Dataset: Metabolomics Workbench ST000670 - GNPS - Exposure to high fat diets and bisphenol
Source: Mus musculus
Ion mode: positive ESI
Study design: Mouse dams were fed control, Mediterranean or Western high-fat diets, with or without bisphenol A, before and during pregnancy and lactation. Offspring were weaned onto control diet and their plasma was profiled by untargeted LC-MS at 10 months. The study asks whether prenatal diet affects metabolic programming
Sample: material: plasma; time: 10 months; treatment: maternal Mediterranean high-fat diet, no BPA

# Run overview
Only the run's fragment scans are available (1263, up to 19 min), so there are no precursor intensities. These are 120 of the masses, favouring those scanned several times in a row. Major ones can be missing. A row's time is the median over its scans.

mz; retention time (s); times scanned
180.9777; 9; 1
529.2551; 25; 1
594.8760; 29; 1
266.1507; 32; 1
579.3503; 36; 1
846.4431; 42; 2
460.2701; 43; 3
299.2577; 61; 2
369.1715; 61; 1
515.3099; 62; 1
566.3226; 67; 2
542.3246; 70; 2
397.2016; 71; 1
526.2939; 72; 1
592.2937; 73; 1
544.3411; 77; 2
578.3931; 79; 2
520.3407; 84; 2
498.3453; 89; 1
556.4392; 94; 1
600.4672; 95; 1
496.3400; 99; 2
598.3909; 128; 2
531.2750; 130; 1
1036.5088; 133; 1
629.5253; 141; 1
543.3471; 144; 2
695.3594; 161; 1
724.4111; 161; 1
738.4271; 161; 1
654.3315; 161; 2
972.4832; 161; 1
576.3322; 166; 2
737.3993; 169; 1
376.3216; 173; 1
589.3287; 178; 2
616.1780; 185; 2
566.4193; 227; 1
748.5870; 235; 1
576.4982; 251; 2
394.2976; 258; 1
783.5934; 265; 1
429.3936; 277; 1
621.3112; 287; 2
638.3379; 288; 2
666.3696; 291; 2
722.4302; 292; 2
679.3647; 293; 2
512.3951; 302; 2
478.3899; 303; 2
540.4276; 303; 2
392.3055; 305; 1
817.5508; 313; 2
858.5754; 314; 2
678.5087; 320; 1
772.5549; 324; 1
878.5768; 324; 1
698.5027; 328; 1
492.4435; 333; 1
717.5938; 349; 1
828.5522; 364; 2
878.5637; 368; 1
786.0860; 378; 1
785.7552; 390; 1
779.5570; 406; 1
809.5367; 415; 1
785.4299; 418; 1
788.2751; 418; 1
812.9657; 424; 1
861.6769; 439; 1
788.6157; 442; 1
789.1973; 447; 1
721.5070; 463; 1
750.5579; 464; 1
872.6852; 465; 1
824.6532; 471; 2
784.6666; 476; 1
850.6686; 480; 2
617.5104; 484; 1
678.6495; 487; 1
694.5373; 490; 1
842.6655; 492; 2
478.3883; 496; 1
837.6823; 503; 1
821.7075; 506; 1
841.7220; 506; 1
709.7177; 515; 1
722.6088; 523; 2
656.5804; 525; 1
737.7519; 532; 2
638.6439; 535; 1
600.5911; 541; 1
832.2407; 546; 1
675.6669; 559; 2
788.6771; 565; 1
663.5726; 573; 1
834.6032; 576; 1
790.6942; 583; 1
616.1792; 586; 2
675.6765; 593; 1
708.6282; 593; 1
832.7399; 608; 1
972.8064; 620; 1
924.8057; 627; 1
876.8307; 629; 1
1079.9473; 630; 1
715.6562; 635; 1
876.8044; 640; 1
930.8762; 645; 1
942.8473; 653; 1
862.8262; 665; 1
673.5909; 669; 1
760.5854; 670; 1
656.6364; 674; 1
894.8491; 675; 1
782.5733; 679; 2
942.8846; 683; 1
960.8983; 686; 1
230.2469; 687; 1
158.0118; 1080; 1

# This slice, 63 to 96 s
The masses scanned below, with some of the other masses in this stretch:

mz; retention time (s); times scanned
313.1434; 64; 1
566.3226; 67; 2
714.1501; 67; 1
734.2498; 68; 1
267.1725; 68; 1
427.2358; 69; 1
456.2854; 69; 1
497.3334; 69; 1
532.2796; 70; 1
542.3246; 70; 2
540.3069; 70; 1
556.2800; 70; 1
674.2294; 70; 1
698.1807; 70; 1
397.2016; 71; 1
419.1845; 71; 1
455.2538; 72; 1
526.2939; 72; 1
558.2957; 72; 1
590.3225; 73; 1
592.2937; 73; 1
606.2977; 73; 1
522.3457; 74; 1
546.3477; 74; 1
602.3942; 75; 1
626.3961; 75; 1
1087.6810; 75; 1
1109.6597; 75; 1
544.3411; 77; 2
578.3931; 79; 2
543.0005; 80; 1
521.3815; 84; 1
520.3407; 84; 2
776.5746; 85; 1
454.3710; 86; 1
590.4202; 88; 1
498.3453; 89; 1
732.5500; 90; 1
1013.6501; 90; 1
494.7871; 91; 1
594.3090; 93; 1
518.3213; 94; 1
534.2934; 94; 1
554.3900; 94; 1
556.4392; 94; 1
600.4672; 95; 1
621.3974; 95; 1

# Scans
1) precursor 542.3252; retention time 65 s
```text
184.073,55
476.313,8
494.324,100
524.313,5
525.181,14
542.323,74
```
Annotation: Lipid: LPC 20:5 (C28H48NO7P, [M+H]+). The chain is known only by its carbons and double bonds.
Peak formulas, by exact mass:
m/z 542.323 precursor
m/z 524.313 C28H47NO6P+ (H2O lost)
m/z 476.313 C24H47NO6P+ (C4H2O lost)
m/z 184.073 C5H15NO4P+

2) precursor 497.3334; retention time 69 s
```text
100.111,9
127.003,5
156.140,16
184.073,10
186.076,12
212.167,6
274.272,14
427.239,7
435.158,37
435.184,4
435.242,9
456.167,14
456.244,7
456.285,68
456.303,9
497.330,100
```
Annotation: Small ions: 127.003 C5H3O4+, 100.111 C6H14N+.

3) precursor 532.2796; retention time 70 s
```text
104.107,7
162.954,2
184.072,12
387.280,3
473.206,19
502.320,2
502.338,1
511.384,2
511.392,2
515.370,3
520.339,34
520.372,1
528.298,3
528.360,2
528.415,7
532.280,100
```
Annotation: Precursor loses C3H9N to 473.206. Small ions: 104.107 C5H14NO+. Possible markers: 104.107 (choline).

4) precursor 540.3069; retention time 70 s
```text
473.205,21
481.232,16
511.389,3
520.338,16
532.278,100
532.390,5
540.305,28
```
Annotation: Ion formula probably C26H48NNaO7P+. Much of the strong signal is not assigned to this ion.

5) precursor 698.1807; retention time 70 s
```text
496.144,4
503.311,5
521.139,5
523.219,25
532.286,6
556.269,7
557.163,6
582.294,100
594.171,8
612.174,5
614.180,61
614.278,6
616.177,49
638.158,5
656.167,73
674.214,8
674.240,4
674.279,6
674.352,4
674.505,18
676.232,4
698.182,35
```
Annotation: Ion formula probably C35H41BrNO7S+.
Peak formulas, by exact mass:
m/z 698.182 precursor
m/z 656.167 C33H39BrNO6S+ (C2H2O lost)
m/z 638.158 C33H37BrNO5S+ (C2H4O2 lost)
m/z 616.177 C31H39BrNO5S+ (C4H2O2 lost)
m/z 614.180 C31H37BrNO7+ (C4H4S lost)
m/z 594.171 C32H37BrNO3S+
m/z 556.269 C34H38NO6+

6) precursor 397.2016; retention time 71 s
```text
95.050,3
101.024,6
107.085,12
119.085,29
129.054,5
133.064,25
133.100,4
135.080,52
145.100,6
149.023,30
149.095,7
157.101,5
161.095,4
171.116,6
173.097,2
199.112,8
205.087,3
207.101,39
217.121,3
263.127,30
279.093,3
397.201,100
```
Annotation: Ion formula probably C24H29O5+.
Peak formulas, by exact mass:
m/z 397.201 precursor
m/z 263.127 C15H19O4+
m/z 207.101 C12H15O3+
m/z 205.087 C12H13O3+
m/z 199.112 C14H15O+
m/z 173.097 C12H13O+
m/z 171.116 C13H15+
m/z 157.101 C12H13+
m/z 149.095 C10H13O+
m/z 149.023 C8H5O3+
m/z 145.100 C11H13+
m/z 135.080 C9H11O+
m/z 133.064 C9H9O+
m/z 129.054 C6H9O3+
m/z 119.085 C9H11+
m/z 107.085 C8H11+
m/z 101.024 C4H5O3+
m/z 95.050 C6H7O+
Candidates for C24H30O6 [M+H-H2O]+, with the chance of each:
0.10 Dimethyldibenzylidene sorbitol, Cc1ccc(C2OC3COC(c4ccc(C)c(C)c4)OC3C(C(O)CO)O2)cc1C
0.03 Cc1cc(C)cc(C2OC3COC(c4cc(C)cc(C)c4)OC3C(C(O)CO)O2)c1
0.87 something else

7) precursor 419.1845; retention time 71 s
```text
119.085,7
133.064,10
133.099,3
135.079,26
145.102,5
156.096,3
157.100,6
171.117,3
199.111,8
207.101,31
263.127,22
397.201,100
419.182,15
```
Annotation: Ion formula probably C24H28NaO5+. Much of the strong signal is not assigned to this ion.

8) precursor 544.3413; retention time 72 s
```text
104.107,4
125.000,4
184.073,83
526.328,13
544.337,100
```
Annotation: Lipid: LPC 20:4 (C28H50NO7P, [M+H]+).
Peak formulas, by exact mass:
m/z 544.337 precursor
m/z 526.328 C28H49NO6P+ (H2O lost)
m/z 184.073 C5H15NO4P+
m/z 125.000 C2H6O4P+
m/z 104.107 C5H14NO+

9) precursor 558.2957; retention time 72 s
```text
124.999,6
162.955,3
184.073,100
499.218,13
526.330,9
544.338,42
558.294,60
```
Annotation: A weak lead: LPC 18:2, C26H50NO7P, [M+K]+.

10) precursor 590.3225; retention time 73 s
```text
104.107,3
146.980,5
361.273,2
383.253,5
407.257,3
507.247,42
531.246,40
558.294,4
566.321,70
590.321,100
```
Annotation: Ion formula probably C30H50NNaO7P+. Likely class: Glycerophospholipids.
Peak formulas, by exact mass:
m/z 590.321 precursor
m/z 558.294 C29H46NNaO6P+ (CH4O lost)
m/z 531.246 C27H41NaO7P+ (C3H9N lost)
m/z 104.107 C5H14NO+

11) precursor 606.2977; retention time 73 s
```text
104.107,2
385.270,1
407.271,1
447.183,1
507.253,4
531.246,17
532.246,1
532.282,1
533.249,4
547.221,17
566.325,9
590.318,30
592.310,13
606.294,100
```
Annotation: Ion formula probably C30H50KNO7P+. Another ion of the same compound would help confirm this.

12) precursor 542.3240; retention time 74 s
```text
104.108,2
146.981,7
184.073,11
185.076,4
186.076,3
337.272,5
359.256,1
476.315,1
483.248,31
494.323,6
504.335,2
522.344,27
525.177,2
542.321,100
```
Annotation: Elutes with scan 9, and the two masses fit one molecule, C26H50NO7P, as [M+K]+ there and [M+Na]+ here. The ion is then C26H50NNaO7P+.
Peak formulas, by exact mass:
m/z 542.321 precursor
m/z 483.248 C23H41NaO7P+ (C3H9N lost)
m/z 146.981 C2H5NaO4P+
m/z 104.108 C5H14NO+

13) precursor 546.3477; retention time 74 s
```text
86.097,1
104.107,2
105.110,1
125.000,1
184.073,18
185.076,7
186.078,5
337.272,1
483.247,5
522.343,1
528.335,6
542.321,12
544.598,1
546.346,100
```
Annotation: Ion formula probably C28H51NO7P+. The selected precursor is its M+2 isotope peak.

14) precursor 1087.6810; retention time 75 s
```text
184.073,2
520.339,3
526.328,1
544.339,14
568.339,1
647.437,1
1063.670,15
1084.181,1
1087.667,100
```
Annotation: Elutes with scan 8, and the two masses fit one molecule, C28H50NO7P, as [M+H]+ there and [2M+H]+ here. The ion is then C56H101N2O14P2+.

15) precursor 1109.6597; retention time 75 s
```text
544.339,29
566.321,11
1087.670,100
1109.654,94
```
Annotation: Comes out with scan 8, and together they fit one molecule, C28H50NO7P, as [M+H]+ there and [2M+Na]+ here. That would make the ion C56H100N2NaO14P2+.

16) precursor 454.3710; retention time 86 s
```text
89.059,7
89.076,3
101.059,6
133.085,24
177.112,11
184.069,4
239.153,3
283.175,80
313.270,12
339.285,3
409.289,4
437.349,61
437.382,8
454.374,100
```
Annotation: [M+NH4]+ of C23H48O7; a weak lead is CCCCCCCCCCCOCCOCCOCCOCCOCCOCCO or something close to it. Likely class: Organooxygen compounds.
Peak formulas, by exact mass:
m/z 454.374 precursor
m/z 437.349 C23H49O7+ (NH3 lost)
m/z 283.175 C12H27O7+
m/z 177.112 C8H17O4+
m/z 133.085 C6H13O3+
m/z 101.059 C5H9O2+
m/z 89.059 C4H9O2+
Candidates for C23H48O7 [M+NH4]+, with the chance of each:
0.39 CCCCCCCCCCCOCCOCCOCCOCCOCCOCCO
0.03 CCCCCCCCCC(C)OCCOCCOCCOCCOCCOCCO (in silico)
0.58 something else

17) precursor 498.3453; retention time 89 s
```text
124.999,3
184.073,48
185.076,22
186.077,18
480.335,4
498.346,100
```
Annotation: Ion formula probably C24H51NO7P+. The selected precursor is its M+2 isotope peak.

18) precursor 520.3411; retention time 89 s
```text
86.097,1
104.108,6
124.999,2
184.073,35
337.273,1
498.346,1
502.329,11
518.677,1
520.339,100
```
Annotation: Fragments are those of a lysophosphatidylcholine. Mass fits LPC 18:2, C26H50NO7P, as [M+H]+. Double-bond position and branching are not determined.
Peak formulas, by exact mass:
m/z 520.339 precursor
m/z 502.329 C26H49NO6P+ (H2O lost)
m/z 184.073 C5H15NO4P+
m/z 124.999 C2H6O4P+
m/z 104.108 C5H14NO+

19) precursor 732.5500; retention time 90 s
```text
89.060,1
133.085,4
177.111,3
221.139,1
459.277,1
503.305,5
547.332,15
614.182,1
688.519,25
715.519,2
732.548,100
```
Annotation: Ion C36H78NO13+, likely [M+NH4]+ of C36H74O13; structure open. This scan alone may not settle the call.
Peak formulas, by exact mass:
m/z 732.548 precursor
m/z 715.519 C36H75O13+ (NH3 lost)
m/z 547.332 C24H51O13+
m/z 503.305 C22H47O12+
m/z 177.111 C8H17O4+
m/z 133.085 C6H13O3+
Candidates for C36H74O13 [M+NH4]+, with the chance of each:
0.28 CCCCCCCCCCCCOCCOCCOCCOCCOCCOCCOCCOCCOCCOCCOCCOCCO
0.03 CCCCCCCCCCC(C)OCCOCCOCCOCCOCCOCCOCCOCCOCCOCCOCCOCCO (in silico)
0.69 something else

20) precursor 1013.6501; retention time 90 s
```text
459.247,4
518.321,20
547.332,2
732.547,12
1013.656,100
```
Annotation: Likely the lipid LPC 16:0 (C24H50NO7P, [2M+Na]+). Another ion of the same compound would help confirm this.

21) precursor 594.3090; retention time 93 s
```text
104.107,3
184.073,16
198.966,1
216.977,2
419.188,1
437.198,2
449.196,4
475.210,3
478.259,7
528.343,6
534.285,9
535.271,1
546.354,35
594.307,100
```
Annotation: Precursor loses C2H4O2 to 534.285. Small ions: 104.107 C5H14NO+.

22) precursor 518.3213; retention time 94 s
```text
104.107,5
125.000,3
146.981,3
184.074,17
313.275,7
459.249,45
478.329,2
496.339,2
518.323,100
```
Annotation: Comes out with scan 20, and together they fit one molecule, C24H50NO7P, as [2M+Na]+ there and [M+Na]+ here. Lipid LPC 16:0 (C24H50NO7P, [M+Na]+); chains and positions are not fixed.
Peak formulas, by exact mass:
m/z 518.323 precursor
m/z 459.249 C21H41NaO7P+ (C3H9N lost)
m/z 313.275 C19H37O3+
m/z 146.981 C2H5NaO4P+
m/z 104.107 C5H14NO+

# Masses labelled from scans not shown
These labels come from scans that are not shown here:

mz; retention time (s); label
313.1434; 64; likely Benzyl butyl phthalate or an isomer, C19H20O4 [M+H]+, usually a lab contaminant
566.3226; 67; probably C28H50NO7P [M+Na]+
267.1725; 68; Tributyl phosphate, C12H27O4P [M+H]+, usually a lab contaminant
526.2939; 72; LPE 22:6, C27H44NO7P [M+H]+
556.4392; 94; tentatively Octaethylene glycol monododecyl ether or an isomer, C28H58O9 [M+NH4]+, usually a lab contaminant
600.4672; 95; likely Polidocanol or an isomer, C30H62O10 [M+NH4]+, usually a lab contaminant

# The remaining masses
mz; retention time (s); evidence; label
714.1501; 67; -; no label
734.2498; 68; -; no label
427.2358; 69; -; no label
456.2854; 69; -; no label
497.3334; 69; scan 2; no label
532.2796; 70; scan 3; no label
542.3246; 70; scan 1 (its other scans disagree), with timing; LPC 20:5, C28H48NO7P [M+H]+, though it may just be [M+Na]+ of the molecule that gives 558.2957 (tentatively LPC 18:2)
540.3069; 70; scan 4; tentatively C26H48NNaO7P+ (the spectrum may be mixed)
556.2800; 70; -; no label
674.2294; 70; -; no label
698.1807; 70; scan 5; tentatively C35H41BrNO7S+
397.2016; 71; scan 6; tentatively C24H29O5+
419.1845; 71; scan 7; tentatively C24H28NaO5+ (the spectrum may be mixed)
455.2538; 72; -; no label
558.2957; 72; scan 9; tentatively LPC 18:2, C26H50NO7P [M+K]+
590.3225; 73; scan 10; tentatively C30H50NNaO7P+
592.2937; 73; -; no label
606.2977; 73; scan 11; tentatively C30H50KNO7P+
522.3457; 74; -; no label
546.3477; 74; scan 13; perhaps an isotope peak of C28H51NO7P+
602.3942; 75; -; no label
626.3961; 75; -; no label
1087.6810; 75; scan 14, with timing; probably [2M+H]+ of the molecule that gives 544.3411 (LPC 20:4)
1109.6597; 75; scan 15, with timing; probably [2M+Na]+ of the molecule that gives 544.3411 (LPC 20:4)
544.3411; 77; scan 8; LPC 20:4, C28H50NO7P [M+H]+
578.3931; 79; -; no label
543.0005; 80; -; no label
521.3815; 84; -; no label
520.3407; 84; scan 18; LPC 18:2, C26H50NO7P [M+H]+
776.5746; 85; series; probably an ethoxylated polymer, in a series 44.026 Da apart in neutral mass
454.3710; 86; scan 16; tentatively CCCCCCCCCCCOCCOCCOCCOCCOCCOCCO or an isomer, C23H48O7 [M+NH4]+, usually a lab contaminant
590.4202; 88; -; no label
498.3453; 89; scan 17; perhaps an isotope peak of C24H51NO7P+
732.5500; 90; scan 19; probably C36H74O13 [M+NH4]+, in a PEG-type series, so probably a contaminant
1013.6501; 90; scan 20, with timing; probably [2M+Na]+ of the molecule that gives 518.3213 (LPC 16:0)
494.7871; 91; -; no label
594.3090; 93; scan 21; no label
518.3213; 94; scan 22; LPC 16:0, C24H50NO7P [M+Na]+
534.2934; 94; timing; probably [M+K]+ of the molecule that gives 518.3213 (LPC 16:0)
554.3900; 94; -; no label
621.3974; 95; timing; probably [M+K]+ of the molecule that gives 600.4672 (likely Polidocanol or an isomer), usually a lab contaminant

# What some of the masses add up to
- At 77 s, 3 masses probably come from one molecule, LPC 20:4 (C28H50NO7P): 544.3411 [M+H]+, 1087.6810 [2M+H]+ and 1109.6597 [2M+Na]+.
- At 94 s, 3 masses probably come from one molecule, LPC 16:0 (C24H50NO7P): 518.3213 [M+Na]+, 534.2934 [M+K]+ and 1013.6501 [2M+Na]+.
- At 95 s, 2 masses probably come from one molecule, likely Polidocanol or an isomer (C30H62O10), usually a lab contaminant: 600.4672 [M+NH4]+ and 621.3974 [M+K]+.